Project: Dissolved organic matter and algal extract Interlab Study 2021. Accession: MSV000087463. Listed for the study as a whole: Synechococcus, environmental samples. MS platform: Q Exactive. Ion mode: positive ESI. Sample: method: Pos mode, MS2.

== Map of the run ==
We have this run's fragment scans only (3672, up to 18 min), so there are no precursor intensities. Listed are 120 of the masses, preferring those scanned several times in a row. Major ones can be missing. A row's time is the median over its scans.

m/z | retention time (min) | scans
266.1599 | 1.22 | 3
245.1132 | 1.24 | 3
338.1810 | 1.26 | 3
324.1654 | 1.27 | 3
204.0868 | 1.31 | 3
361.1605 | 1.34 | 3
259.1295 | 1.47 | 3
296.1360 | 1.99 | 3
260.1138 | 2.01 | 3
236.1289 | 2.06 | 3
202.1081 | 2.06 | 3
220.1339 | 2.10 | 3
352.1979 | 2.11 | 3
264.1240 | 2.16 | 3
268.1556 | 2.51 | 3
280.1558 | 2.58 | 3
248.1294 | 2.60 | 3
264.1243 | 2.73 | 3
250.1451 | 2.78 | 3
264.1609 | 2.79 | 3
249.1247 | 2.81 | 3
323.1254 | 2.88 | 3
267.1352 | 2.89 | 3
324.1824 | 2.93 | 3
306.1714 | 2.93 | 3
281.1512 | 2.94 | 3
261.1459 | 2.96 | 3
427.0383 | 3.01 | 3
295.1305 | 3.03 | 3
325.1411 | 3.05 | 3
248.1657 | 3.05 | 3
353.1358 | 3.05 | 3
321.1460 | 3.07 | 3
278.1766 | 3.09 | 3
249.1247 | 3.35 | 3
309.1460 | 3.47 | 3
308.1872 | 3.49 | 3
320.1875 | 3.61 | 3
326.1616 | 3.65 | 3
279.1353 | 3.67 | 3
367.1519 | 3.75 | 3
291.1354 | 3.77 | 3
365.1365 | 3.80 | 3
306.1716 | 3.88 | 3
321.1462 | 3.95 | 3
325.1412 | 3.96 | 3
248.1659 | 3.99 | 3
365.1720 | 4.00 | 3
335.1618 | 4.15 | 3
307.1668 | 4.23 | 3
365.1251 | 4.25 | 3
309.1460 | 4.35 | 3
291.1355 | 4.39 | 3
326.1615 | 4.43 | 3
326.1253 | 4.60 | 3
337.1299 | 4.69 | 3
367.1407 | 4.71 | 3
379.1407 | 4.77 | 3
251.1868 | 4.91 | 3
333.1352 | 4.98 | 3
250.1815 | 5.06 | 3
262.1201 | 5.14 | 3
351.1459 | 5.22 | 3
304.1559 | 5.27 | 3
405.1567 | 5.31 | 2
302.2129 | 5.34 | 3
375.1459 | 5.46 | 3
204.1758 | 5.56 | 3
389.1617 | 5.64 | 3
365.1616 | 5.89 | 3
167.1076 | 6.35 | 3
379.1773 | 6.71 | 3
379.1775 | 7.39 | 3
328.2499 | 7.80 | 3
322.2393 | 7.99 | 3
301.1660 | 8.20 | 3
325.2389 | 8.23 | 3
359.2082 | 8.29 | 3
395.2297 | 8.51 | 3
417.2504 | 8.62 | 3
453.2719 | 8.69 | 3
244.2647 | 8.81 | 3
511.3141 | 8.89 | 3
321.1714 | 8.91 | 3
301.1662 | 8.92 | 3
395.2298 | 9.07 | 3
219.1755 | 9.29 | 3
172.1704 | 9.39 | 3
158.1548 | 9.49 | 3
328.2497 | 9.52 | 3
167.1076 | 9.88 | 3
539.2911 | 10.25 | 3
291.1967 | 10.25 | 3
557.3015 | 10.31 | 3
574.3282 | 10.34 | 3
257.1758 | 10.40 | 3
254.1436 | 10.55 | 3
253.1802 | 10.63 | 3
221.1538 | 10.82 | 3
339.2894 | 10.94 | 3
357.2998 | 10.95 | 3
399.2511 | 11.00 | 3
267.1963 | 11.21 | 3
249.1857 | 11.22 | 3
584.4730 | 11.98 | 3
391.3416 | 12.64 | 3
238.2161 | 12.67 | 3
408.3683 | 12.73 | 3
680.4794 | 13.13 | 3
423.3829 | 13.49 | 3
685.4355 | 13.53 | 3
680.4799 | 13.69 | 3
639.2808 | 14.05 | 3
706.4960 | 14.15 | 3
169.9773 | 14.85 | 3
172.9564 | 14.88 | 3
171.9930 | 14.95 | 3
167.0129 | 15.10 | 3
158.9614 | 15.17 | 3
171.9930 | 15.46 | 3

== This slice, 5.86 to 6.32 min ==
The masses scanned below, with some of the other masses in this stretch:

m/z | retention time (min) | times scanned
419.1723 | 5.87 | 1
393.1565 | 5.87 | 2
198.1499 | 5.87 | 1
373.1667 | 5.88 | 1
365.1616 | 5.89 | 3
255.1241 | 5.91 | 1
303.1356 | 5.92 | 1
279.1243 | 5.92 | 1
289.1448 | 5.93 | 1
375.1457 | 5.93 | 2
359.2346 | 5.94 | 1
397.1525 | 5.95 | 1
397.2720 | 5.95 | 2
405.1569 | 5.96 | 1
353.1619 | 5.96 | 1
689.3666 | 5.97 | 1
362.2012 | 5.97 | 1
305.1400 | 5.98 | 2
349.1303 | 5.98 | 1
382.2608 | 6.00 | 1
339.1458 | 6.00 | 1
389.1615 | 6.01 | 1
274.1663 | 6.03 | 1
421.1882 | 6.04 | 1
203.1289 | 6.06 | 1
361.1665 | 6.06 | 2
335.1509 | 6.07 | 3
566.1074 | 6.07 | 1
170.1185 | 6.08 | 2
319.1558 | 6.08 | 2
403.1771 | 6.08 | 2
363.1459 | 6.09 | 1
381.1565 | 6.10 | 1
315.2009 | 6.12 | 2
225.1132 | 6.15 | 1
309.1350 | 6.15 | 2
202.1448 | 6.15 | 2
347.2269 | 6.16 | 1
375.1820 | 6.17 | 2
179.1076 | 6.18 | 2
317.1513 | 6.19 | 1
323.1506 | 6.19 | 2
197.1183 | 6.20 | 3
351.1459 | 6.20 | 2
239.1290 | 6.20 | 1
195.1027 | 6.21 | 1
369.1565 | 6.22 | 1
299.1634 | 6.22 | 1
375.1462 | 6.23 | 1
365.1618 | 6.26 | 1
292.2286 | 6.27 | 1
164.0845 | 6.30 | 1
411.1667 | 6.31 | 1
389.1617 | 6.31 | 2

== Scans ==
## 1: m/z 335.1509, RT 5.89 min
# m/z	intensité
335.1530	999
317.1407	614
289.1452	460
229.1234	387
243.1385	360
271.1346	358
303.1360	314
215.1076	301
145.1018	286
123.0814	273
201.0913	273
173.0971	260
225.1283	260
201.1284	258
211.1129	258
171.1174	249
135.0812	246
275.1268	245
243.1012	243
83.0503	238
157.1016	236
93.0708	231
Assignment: Ion formula C18H23O6+; adduct and structure open.
Peak formulas, by exact mass: 335.1530 precursor; 317.1407 C18H21O5+; 289.1452 C17H21O4+; 271.1346 C17H19O3+; 243.1385 C16H19O2+; 229.1234 C15H17O2+; 225.1283 C16H17O+; 215.1076 C14H15O2+; 211.1129 C15H15O+; 201.1284 C14H17O+; 201.0913 C13H13O2+; 173.0971 C12H13O+; 171.1174 C13H15+; 157.1016 C12H13+; 145.1018 C11H13+; 93.0708 C7H9+; 83.0503 C5H7O+

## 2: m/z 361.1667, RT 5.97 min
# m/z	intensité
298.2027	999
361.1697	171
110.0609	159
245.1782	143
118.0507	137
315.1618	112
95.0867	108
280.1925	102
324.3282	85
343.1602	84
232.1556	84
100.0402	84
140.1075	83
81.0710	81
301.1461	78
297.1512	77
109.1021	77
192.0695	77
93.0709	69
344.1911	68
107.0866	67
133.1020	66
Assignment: C20H25O6+; most likely C20H24O6 as [M+H]+. No structure assigned.

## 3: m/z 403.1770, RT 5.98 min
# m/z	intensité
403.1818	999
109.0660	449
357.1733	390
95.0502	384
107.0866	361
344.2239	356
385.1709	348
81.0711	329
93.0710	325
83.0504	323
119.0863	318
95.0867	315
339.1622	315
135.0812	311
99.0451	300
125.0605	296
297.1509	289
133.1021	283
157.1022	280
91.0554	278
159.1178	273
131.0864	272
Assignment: Ion formula C22H27O7+; adduct and structure open.
Peak formulas, by exact mass: 403.1818 precursor; 357.1733 C21H25O5+; 339.1622 C21H23O4+; 297.1509 C19H21O3+; 159.1178 C12H15+; 157.1022 C12H13+; 131.0864 C10H11+; 125.0605 C7H9O2+; 119.0863 C9H11+; 109.0660 C7H9O+; 107.0866 C8H11+; 99.0451 C5H7O2+; 95.0867 C7H11+; 95.0502 C6H7O+; 93.0710 C7H9+; 91.0554 C7H7+; 83.0504 C5H7O+; 81.0711 C6H9+

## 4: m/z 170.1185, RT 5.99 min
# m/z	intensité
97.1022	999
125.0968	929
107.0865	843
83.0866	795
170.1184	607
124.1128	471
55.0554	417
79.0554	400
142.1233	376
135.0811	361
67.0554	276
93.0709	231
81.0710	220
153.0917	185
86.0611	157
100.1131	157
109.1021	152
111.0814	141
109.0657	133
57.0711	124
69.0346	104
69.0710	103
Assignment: Ion formula C9H16NO2+; adduct and structure open.
Peak formulas, by exact mass: 170.1184 precursor; 153.0917 C9H13O2+; 142.1233 C8H16NO+; 125.0968 C8H13O+; 124.1128 C8H14N+; 111.0814 C7H11O+; 109.1021 C8H13+; 109.0657 C7H9O+; 107.0865 C8H11+; 100.1131 C6H14N+; 97.1022 C7H13+; 93.0709 C7H9+; 86.0611 C4H8NO+; 83.0866 C6H11+; 81.0710 C6H9+; 79.0554 C6H7+; 69.0710 C5H9+; 69.0346 C4H5O+; 67.0554 C5H7+; 57.0711 C4H9+; 55.0554 C4H7+

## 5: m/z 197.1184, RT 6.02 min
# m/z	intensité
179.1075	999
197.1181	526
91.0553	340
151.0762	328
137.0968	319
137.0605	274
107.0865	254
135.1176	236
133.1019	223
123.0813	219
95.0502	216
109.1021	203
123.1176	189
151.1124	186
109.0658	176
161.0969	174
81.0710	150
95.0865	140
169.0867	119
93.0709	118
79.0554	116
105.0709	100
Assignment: C11H17O3+; most likely C11H16O3 as [M+H]+. No structure assigned.
Peak formulas, by exact mass: 197.1181 precursor; 179.1075 C11H15O2+; 169.0867 C9H13O3+; 161.0969 C11H13O+; 151.1124 C10H15O+; 151.0762 C9H11O2+; 137.0968 C9H13O+; 137.0605 C8H9O2+; 135.1176 C10H15+; 123.1176 C9H15+; 109.1021 C8H13+; 109.0658 C7H9O+; 107.0865 C8H11+; 105.0709 C8H9+; 95.0865 C7H11+; 95.0502 C6H7O+; 93.0709 C7H9+; 91.0553 C7H7+; 81.0710 C6H9+; 79.0554 C6H7+

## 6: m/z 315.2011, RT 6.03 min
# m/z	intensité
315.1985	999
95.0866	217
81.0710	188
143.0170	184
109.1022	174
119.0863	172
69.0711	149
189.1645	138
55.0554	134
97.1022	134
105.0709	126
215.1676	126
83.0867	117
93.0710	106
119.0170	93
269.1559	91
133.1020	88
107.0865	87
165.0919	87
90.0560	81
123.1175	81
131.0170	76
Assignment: Small ions: 123.1175 C9H15+, 109.1022 C8H13+, 107.0865 C8H11+, 105.0709 C8H9+, 97.1022 C7H13+, 95.0866 C7H11+, 93.0710 C7H9+, 90.0560 C3H8NO2+, 83.0867 C6H11+, 81.0710 C6H9+, 69.0711 C5H9+, 55.0554 C4H7+.

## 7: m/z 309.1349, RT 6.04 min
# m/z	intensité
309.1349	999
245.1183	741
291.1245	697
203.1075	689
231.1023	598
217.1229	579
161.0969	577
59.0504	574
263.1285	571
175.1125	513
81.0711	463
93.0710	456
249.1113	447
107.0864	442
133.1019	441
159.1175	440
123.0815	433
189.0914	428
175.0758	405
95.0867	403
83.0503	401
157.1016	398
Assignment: C16H21O6+; most likely C16H20O6 as [M+H]+. No structure assigned.
Peak formulas, by exact mass: 309.1349 precursor; 291.1245 C16H19O5+; 263.1285 C15H19O4+; 245.1183 C15H17O3+; 231.1023 C14H15O3+; 217.1229 C14H17O2+; 203.1075 C13H15O2+; 189.0914 C12H13O2+; 175.1125 C12H15O+; 175.0758 C11H11O2+; 161.0969 C11H13O+; 159.1175 C12H15+; 157.1016 C12H13+; 107.0864 C8H11+; 95.0867 C7H11+; 93.0710 C7H9+; 83.0503 C5H7O+; 81.0711 C6H9+; 59.0504 C3H7O+

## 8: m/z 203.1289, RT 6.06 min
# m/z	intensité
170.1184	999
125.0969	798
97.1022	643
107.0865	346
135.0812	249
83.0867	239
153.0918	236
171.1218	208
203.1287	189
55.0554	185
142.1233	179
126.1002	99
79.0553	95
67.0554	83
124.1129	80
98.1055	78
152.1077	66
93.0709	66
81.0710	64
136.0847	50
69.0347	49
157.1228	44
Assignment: Ion formula C10H19O4+; adduct and structure open.
Peak formulas, by exact mass: 203.1287 precursor; 157.1228 C9H17O2+; 153.0918 C9H13O2+; 125.0969 C8H13O+; 107.0865 C8H11+; 97.1022 C7H13+; 93.0709 C7H9+; 83.0867 C6H11+; 81.0710 C6H9+; 79.0553 C6H7+; 69.0347 C4H5O+; 67.0554 C5H7+; 55.0554 C4H7+

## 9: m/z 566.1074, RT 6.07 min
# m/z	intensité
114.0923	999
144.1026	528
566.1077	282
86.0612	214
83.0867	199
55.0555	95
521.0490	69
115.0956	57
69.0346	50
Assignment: Small ions: 114.0923 C6H12NO+, 86.0612 C4H8NO+, 83.0867 C6H11+, 55.0555 C4H7+.

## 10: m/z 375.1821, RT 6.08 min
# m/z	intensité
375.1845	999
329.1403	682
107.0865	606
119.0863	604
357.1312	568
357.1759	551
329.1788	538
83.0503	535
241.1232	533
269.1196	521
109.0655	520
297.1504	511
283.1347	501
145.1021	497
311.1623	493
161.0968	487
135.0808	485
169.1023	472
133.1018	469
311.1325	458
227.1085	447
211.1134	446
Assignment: C21H27O6+; most likely C21H26O6 as [M+H]+. No structure assigned.
Peak formulas, by exact mass: 375.1845 precursor; 329.1403 C19H21O5+; 297.1504 C19H21O3+; 283.1347 C18H19O3+; 269.1196 C17H17O3+; 241.1232 C16H17O2+; 227.1085 C15H15O2+; 211.1134 C15H15O+; 169.1023 C13H13+; 161.0968 C11H13O+; 145.1021 C11H13+; 119.0863 C9H11+; 109.0655 C7H9O+; 107.0865 C8H11+; 83.0503 C5H7O+

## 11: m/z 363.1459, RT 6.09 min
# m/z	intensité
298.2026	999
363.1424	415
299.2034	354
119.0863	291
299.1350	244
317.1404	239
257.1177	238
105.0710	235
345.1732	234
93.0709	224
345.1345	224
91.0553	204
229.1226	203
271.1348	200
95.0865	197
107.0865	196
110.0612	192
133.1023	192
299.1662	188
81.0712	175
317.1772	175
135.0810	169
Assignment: C19H23O7+; most likely C19H22O7 as [M+H]+. No structure assigned.
Peak formulas, by exact mass: 363.1424 precursor; 345.1345 C19H21O6+; 317.1404 C18H21O5+; 271.1348 C17H19O3+; 257.1177 C16H17O3+; 229.1226 C15H17O2+; 119.0863 C9H11+; 107.0865 C8H11+; 105.0710 C8H9+; 95.0865 C7H11+; 93.0709 C7H9+; 91.0553 C7H7+; 81.0712 C6H9+

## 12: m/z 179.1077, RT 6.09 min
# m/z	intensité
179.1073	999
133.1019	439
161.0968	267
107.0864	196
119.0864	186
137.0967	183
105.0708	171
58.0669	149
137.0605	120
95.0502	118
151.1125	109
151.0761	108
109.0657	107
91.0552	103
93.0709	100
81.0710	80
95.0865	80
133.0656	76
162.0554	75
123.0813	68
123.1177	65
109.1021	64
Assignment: C11H15O2+; most likely C11H14O2 as [M+H]+. No structure assigned.
Peak formulas, by exact mass: 179.1073 precursor; 161.0968 C11H13O+; 151.1125 C10H15O+; 151.0761 C9H11O2+; 137.0967 C9H13O+; 137.0605 C8H9O2+; 133.0656 C9H9O+; 123.1177 C9H15+; 119.0864 C9H11+; 109.1021 C8H13+; 109.0657 C7H9O+; 107.0864 C8H11+; 105.0708 C8H9+; 95.0865 C7H11+; 95.0502 C6H7O+; 93.0709 C7H9+; 91.0552 C7H7+; 81.0710 C6H9+
Structure candidates, most likely first: Loliolide, CC1(C)CC(O)CC2(C)OC(=O)C=C12 as [M+H-H2O]+: 0.19; 4a,7-dimethyl-6,8a-dihydro-5H-chromen-2-one, CC1=CC2OC(=O)C=CC2(C)CC1 as [M+H]+: 0.04; something else: 0.77

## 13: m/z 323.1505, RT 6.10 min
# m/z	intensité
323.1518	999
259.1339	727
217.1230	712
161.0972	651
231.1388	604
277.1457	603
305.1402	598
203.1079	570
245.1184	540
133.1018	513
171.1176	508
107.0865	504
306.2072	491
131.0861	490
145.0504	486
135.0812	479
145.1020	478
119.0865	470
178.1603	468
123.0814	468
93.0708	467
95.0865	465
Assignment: C17H23O6+; most likely C17H22O6 as [M+H]+. No structure assigned.
Peak formulas, by exact mass: 323.1518 precursor; 305.1402 C17H21O5+; 277.1457 C16H21O4+; 259.1339 C16H19O3+; 245.1184 C15H17O3+; 231.1388 C15H19O2+; 217.1230 C14H17O2+; 203.1079 C13H15O2+; 171.1176 C13H15+; 161.0972 C11H13O+; 145.1020 C11H13+; 145.0504 C6H9O4+; 131.0861 C10H11+; 119.0865 C9H11+; 107.0865 C8H11+; 95.0865 C7H11+; 93.0708 C7H9+

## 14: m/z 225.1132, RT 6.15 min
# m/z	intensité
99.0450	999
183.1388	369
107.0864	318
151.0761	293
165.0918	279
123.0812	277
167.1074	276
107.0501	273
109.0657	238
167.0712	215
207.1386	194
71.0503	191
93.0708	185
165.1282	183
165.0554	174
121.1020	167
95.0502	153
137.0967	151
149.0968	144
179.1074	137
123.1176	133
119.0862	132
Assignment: Ion formula C12H17O4+; adduct and structure open.
Peak formulas, by exact mass: 179.1074 C11H15O2+; 167.1074 C10H15O2+; 167.0712 C9H11O3+; 165.0918 C10H13O2+; 165.0554 C9H9O3+; 151.0761 C9H11O2+; 149.0968 C10H13O+; 137.0967 C9H13O+; 123.1176 C9H15+; 119.0862 C9H11+; 109.0657 C7H9O+; 107.0864 C8H11+; 107.0501 C7H7O+; 99.0450 C5H7O2+; 95.0502 C6H7O+; 93.0708 C7H9+; 71.0503 C4H7O+

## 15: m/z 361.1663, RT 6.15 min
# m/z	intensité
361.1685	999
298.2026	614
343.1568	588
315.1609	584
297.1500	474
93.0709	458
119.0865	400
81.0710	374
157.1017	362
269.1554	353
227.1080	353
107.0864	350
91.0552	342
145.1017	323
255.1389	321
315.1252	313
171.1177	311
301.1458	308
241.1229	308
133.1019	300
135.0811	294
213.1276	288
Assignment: C20H25O6+; most likely C20H24O6 as [M+H]+. No structure assigned.
Peak formulas, by exact mass: 361.1685 precursor; 343.1568 C20H23O5+; 315.1609 C19H23O4+; 315.1252 C18H19O5+; 301.1458 C18H21O4+; 297.1500 C19H21O3+; 269.1554 C18H21O2+; 255.1389 C17H19O2+; 241.1229 C16H17O2+; 227.1080 C15H15O2+; 213.1276 C15H17O+; 171.1177 C13H15+; 157.1017 C12H13+; 145.1017 C11H13+; 119.0865 C9H11+; 107.0864 C8H11+; 93.0709 C7H9+; 91.0552 C7H7+; 81.0710 C6H9+

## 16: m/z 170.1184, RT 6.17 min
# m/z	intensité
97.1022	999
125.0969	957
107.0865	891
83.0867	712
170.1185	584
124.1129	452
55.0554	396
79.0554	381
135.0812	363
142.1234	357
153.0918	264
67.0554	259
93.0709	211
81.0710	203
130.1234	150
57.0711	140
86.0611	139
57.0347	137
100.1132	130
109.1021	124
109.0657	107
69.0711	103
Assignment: Ion formula C9H16NO2+; adduct and structure open.
Peak formulas, by exact mass: 170.1185 precursor; 153.0918 C9H13O2+; 142.1234 C8H16NO+; 125.0969 C8H13O+; 124.1129 C8H14N+; 109.1021 C8H13+; 109.0657 C7H9O+; 107.0865 C8H11+; 100.1132 C6H14N+; 97.1022 C7H13+; 93.0709 C7H9+; 86.0611 C4H8NO+; 83.0867 C6H11+; 81.0710 C6H9+; 79.0554 C6H7+; 69.0711 C5H9+; 67.0554 C5H7+; 57.0711 C4H9+; 57.0347 C3H5O+; 55.0554 C4H7+
Structure candidates for C9H17NO3 [M+H-H2O]+, most likely first: 9-amino-9-oxononanoic acid, NC(=O)CCCCCCCC(=O)O: 0.10; something else: 0.90

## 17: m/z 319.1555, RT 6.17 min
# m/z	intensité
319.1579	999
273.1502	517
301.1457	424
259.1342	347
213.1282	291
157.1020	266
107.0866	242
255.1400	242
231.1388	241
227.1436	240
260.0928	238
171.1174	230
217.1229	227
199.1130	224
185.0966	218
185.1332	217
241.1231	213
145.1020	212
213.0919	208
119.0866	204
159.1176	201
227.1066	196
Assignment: C18H23O5+; most likely C18H22O5 as [M+H]+. No structure assigned.
Peak formulas, by exact mass: 319.1579 precursor; 301.1457 C18H21O4+; 273.1502 C17H21O3+; 259.1342 C16H19O3+; 255.1400 C17H19O2+; 241.1231 C16H17O2+; 231.1388 C15H19O2+; 227.1436 C16H19O+; 227.1066 C15H15O2+; 217.1229 C14H17O2+; 213.1282 C15H17O+; 213.0919 C14H13O2+; 199.1130 C14H15O+; 185.1332 C14H17+; 185.0966 C13H13O+; 171.1174 C13H15+; 159.1176 C12H15+; 157.1020 C12H13+; 145.1020 C11H13+; 119.0866 C9H11+; 107.0866 C8H11+

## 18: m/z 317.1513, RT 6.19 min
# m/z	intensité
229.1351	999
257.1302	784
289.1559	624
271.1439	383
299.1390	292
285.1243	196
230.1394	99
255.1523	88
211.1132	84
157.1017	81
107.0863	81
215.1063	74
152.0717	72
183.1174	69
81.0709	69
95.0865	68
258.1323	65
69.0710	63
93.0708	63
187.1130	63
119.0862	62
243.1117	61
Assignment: Ion formula C17H21N2O4+; adduct and structure open.
Peak formulas, by exact mass: 299.1390 C17H19N2O3+; 289.1559 C16H21N2O3+; 285.1243 C16H17N2O3+; 257.1302 C15H17N2O2+; 255.1523 C16H19N2O+; 229.1351 C14H17N2O+; 211.1132 C15H15O+; 187.1130 C13H15O+; 183.1174 C14H15+; 157.1017 C12H13+; 152.0717 C8H10NO2+; 119.0862 C9H11+; 107.0863 C8H11+; 95.0865 C7H11+; 93.0708 C7H9+; 81.0709 C6H9+; 69.0710 C5H9+

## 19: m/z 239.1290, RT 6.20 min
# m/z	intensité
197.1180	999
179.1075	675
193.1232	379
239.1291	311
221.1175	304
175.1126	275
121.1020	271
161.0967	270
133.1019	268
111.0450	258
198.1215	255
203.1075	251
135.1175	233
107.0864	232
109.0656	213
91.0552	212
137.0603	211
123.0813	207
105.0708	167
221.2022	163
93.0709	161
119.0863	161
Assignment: C13H19O4+; most likely C13H18O4 as [M+H]+. No structure assigned.
Peak formulas, by exact mass: 239.1291 precursor; 221.1175 C13H17O3+; 203.1075 C13H15O2+; 197.1180 C11H17O3+; 193.1232 C12H17O2+; 179.1075 C11H15O2+; 175.1126 C12H15O+; 161.0967 C11H13O+; 137.0603 C8H9O2+; 135.1175 C10H15+; 119.0863 C9H11+; 111.0450 C6H7O2+; 109.0656 C7H9O+; 107.0864 C8H11+; 105.0708 C8H9+; 93.0709 C7H9+; 91.0552 C7H7+

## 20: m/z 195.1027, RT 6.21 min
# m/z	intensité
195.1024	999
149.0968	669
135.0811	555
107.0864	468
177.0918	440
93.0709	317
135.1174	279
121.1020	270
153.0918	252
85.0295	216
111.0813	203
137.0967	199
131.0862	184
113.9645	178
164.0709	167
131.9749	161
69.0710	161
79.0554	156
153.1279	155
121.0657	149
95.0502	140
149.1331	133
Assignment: Ion formula C11H15O3+; adduct and structure open.
Peak formulas, by exact mass: 195.1024 precursor; 177.0918 C11H13O2+; 153.0918 C9H13O2+; 149.0968 C10H13O+; 137.0967 C9H13O+; 131.0862 C10H11+; 121.0657 C8H9O+; 111.0813 C7H11O+; 107.0864 C8H11+; 95.0502 C6H7O+; 93.0709 C7H9+; 85.0295 C4H5O2+; 79.0554 C6H7+; 69.0710 C5H9+

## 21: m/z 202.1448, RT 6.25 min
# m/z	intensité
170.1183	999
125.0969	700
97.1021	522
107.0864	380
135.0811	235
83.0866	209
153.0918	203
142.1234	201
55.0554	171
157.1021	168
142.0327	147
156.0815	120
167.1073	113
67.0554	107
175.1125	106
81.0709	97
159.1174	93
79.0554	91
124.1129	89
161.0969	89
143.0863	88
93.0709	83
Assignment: C10H20NO3+; most likely C10H19NO3 as [M+H]+. No structure assigned. Likely class: Fatty Acyls.
Peak formulas, by exact mass: 170.1183 C9H16NO2+; 167.1073 C10H15O2+; 153.0918 C9H13O2+; 142.1234 C8H16NO+; 125.0969 C8H13O+; 124.1129 C8H14N+; 107.0864 C8H11+; 97.1021 C7H13+; 93.0709 C7H9+; 83.0866 C6H11+; 81.0709 C6H9+; 79.0554 C6H7+; 67.0554 C5H7+; 55.0554 C4H7+
Structure candidates for C10H19NO3 [M+H]+, most likely first: methyl 9-amino-9-oxononanoate, COC(=O)CCCCCCCC(N)=O: 0.42; 10-amino-10-oxodecanoic acid, NC(=O)CCCCCCCCC(=O)O: 0.03; 8-amino-3,6-dimethyl-8-oxooctanoic acid, CC(CCC(C)CC(=O)O)CC(N)=O: 0.03; something else: 0.52

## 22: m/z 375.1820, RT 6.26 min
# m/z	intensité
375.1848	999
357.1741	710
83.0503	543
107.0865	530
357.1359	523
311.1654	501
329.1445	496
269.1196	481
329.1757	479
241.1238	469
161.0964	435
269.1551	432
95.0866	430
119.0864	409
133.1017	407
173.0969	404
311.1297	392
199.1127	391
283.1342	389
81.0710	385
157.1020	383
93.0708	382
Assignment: C21H27O6+; most likely C21H26O6 as [M+H]+. No structure assigned.
Peak formulas, by exact mass: 375.1848 precursor; 329.1757 C20H25O4+; 311.1654 C20H23O3+; 311.1297 C19H19O4+; 283.1342 C18H19O3+; 269.1551 C18H21O2+; 269.1196 C17H17O3+; 241.1238 C16H17O2+; 199.1127 C14H15O+; 173.0969 C12H13O+; 161.0964 C11H13O+; 157.1020 C12H13+; 119.0864 C9H11+; 107.0865 C8H11+; 95.0866 C7H11+; 93.0708 C7H9+; 83.0503 C5H7O+; 81.0710 C6H9+
Structure candidates for C21H26O6 [M+H]+, most likely first: CC(C)C12OC1C1OC13C1(OC1CC1(C)C4=C(CCC13C)C(=O)OC4)C2O: 0.19; CC(C)C12OC1C1OC13C1(C)CCC4=C(COC4=O)C1CC1OC13C2(C)O: 0.13; CC(C)C12OC1(C)C1OC13C1(C)CCC4=C(COC4=O)C1CC1OC13C2O: 0.11; CC1OC(=O)C2=C1C1CC3OC34C(O)C3(C(C)C)OC3C3OC34C1(C)CC2: 0.07; CC(C)C12OC1C1OC13C1(C)CCC4=C(COC4=O)C1C1CC3(O1)C2(C)O: 0.06; something else: 0.44

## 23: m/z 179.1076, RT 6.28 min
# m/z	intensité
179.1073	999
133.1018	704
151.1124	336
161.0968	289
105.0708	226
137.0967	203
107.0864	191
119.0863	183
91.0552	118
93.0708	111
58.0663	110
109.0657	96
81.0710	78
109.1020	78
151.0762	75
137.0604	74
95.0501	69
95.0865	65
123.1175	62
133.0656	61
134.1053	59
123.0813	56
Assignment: Ion formula C11H15O2+; adduct and structure open.
Peak formulas, by exact mass: 179.1073 precursor; 161.0968 C11H13O+; 151.1124 C10H15O+; 151.0762 C9H11O2+; 137.0967 C9H13O+; 137.0604 C8H9O2+; 133.0656 C9H9O+; 123.1175 C9H15+; 119.0863 C9H11+; 109.1020 C8H13+; 109.0657 C7H9O+; 107.0864 C8H11+; 105.0708 C8H9+; 95.0865 C7H11+; 95.0501 C6H7O+; 93.0708 C7H9+; 91.0552 C7H7+; 81.0710 C6H9+

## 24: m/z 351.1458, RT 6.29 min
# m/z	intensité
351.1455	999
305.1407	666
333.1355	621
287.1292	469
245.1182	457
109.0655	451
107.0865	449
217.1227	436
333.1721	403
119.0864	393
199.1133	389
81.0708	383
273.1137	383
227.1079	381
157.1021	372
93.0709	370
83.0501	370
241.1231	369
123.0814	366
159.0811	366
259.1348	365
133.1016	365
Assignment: C18H23O7+; most likely C18H22O7 as [M+H]+. No structure assigned.
Peak formulas, by exact mass: 351.1455 precursor; 333.1355 C18H21O6+; 305.1407 C17H21O5+; 287.1292 C17H19O4+; 273.1137 C16H17O4+; 259.1348 C16H19O3+; 245.1182 C15H17O3+; 241.1231 C16H17O2+; 227.1079 C15H15O2+; 217.1227 C14H17O2+; 199.1133 C14H15O+; 159.0811 C11H11O+; 157.1021 C12H13+; 119.0864 C9H11+; 109.0655 C7H9O+; 107.0865 C8H11+; 93.0709 C7H9+; 83.0501 C5H7O+; 81.0708 C6H9+
Structure candidates for C18H22O7 [M+H]+, most likely first: CC1C(=O)OC2CC34C5CC(C(C)(C)C)C3C(=O)OC4(C(=O)O5)C21O: 0.15; CC(C)C1OC(=O)C2=C1C(O)C1OC(=O)C3(C)C(O)C4OC4C2(C)C13: 0.05; CC(O)C1OC(=O)C=C2C3(C)C(O)CCC4(C)C(=O)OC(C43)C3OC213: 0.04; something else: 0.76

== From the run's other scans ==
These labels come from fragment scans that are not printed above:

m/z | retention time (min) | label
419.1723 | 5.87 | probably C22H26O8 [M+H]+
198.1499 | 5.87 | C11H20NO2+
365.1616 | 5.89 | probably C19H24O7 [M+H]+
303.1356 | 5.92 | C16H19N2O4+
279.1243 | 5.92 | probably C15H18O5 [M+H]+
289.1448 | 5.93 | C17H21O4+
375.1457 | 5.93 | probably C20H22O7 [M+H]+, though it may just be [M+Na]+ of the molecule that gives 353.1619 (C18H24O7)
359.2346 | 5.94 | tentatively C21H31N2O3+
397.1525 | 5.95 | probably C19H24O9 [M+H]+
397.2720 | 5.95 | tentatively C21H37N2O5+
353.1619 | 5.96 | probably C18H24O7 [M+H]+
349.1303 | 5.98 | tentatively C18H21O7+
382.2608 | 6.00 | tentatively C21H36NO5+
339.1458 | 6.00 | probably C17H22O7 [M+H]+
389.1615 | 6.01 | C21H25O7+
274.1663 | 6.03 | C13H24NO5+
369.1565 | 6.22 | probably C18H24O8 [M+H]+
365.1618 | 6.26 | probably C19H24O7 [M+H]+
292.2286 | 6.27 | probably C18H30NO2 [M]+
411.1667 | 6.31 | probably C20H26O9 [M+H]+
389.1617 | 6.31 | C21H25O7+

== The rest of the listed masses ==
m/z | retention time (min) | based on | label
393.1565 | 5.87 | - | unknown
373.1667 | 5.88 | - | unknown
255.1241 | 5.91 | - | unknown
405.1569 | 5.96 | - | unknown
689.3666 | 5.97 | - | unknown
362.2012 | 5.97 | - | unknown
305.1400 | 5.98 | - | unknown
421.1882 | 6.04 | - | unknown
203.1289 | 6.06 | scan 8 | C10H19O4+
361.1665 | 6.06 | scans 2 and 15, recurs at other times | probably C20H24O6 [M+H]+ (perhaps background, or a peak's tail)
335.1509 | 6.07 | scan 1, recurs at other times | C18H23O6+ (perhaps background, or a peak's tail)
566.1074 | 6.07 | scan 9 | unknown
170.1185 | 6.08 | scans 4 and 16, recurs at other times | C9H16NO2+ (perhaps background, or a peak's tail)
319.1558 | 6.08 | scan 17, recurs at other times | probably C18H22O5 [M+H]+ (perhaps background, or a peak's tail)
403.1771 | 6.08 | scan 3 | C22H27O7+
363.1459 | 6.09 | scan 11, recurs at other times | probably C19H22O7 [M+H]+ (perhaps background, or a peak's tail)
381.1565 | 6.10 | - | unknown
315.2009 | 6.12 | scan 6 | unknown
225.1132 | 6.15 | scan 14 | C12H17O4+
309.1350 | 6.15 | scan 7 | probably C16H20O6 [M+H]+
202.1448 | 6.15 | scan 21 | probably C10H19NO3 [M+H]+
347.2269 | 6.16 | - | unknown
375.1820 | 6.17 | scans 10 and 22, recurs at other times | probably C21H26O6 [M+H]+ (perhaps background, or a peak's tail)
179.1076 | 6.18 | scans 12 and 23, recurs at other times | probably C11H14O2 [M+H]+ (perhaps background, or a peak's tail)
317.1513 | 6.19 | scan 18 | C17H21N2O4+
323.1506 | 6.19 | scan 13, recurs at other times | probably C17H22O6 [M+H]+ (perhaps background, or a peak's tail)
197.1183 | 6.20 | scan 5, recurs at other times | probably C11H16O3 [M+H]+ (perhaps background, or a peak's tail)
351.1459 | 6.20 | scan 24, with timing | probably [M+H-H2O]+ of the molecule that gives 369.1565 (C18H24O8)
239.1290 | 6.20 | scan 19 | probably C13H18O4 [M+H]+
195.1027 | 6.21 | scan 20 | C11H15O3+
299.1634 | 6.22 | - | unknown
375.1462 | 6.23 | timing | probably [M+H-2H2O]+ of the molecule that gives 411.1667 (C20H26O9)
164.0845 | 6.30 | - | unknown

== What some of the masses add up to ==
- At 6.22 min, 2 masses probably come from one molecule, C18H24O8: 369.1565 [M+H]+ and 351.1459 [M+H-H2O]+.
- At 6.31 min, 2 masses probably come from one molecule, C20H26O9: 411.1667 [M+H]+ and 375.1462 [M+H-2H2O]+.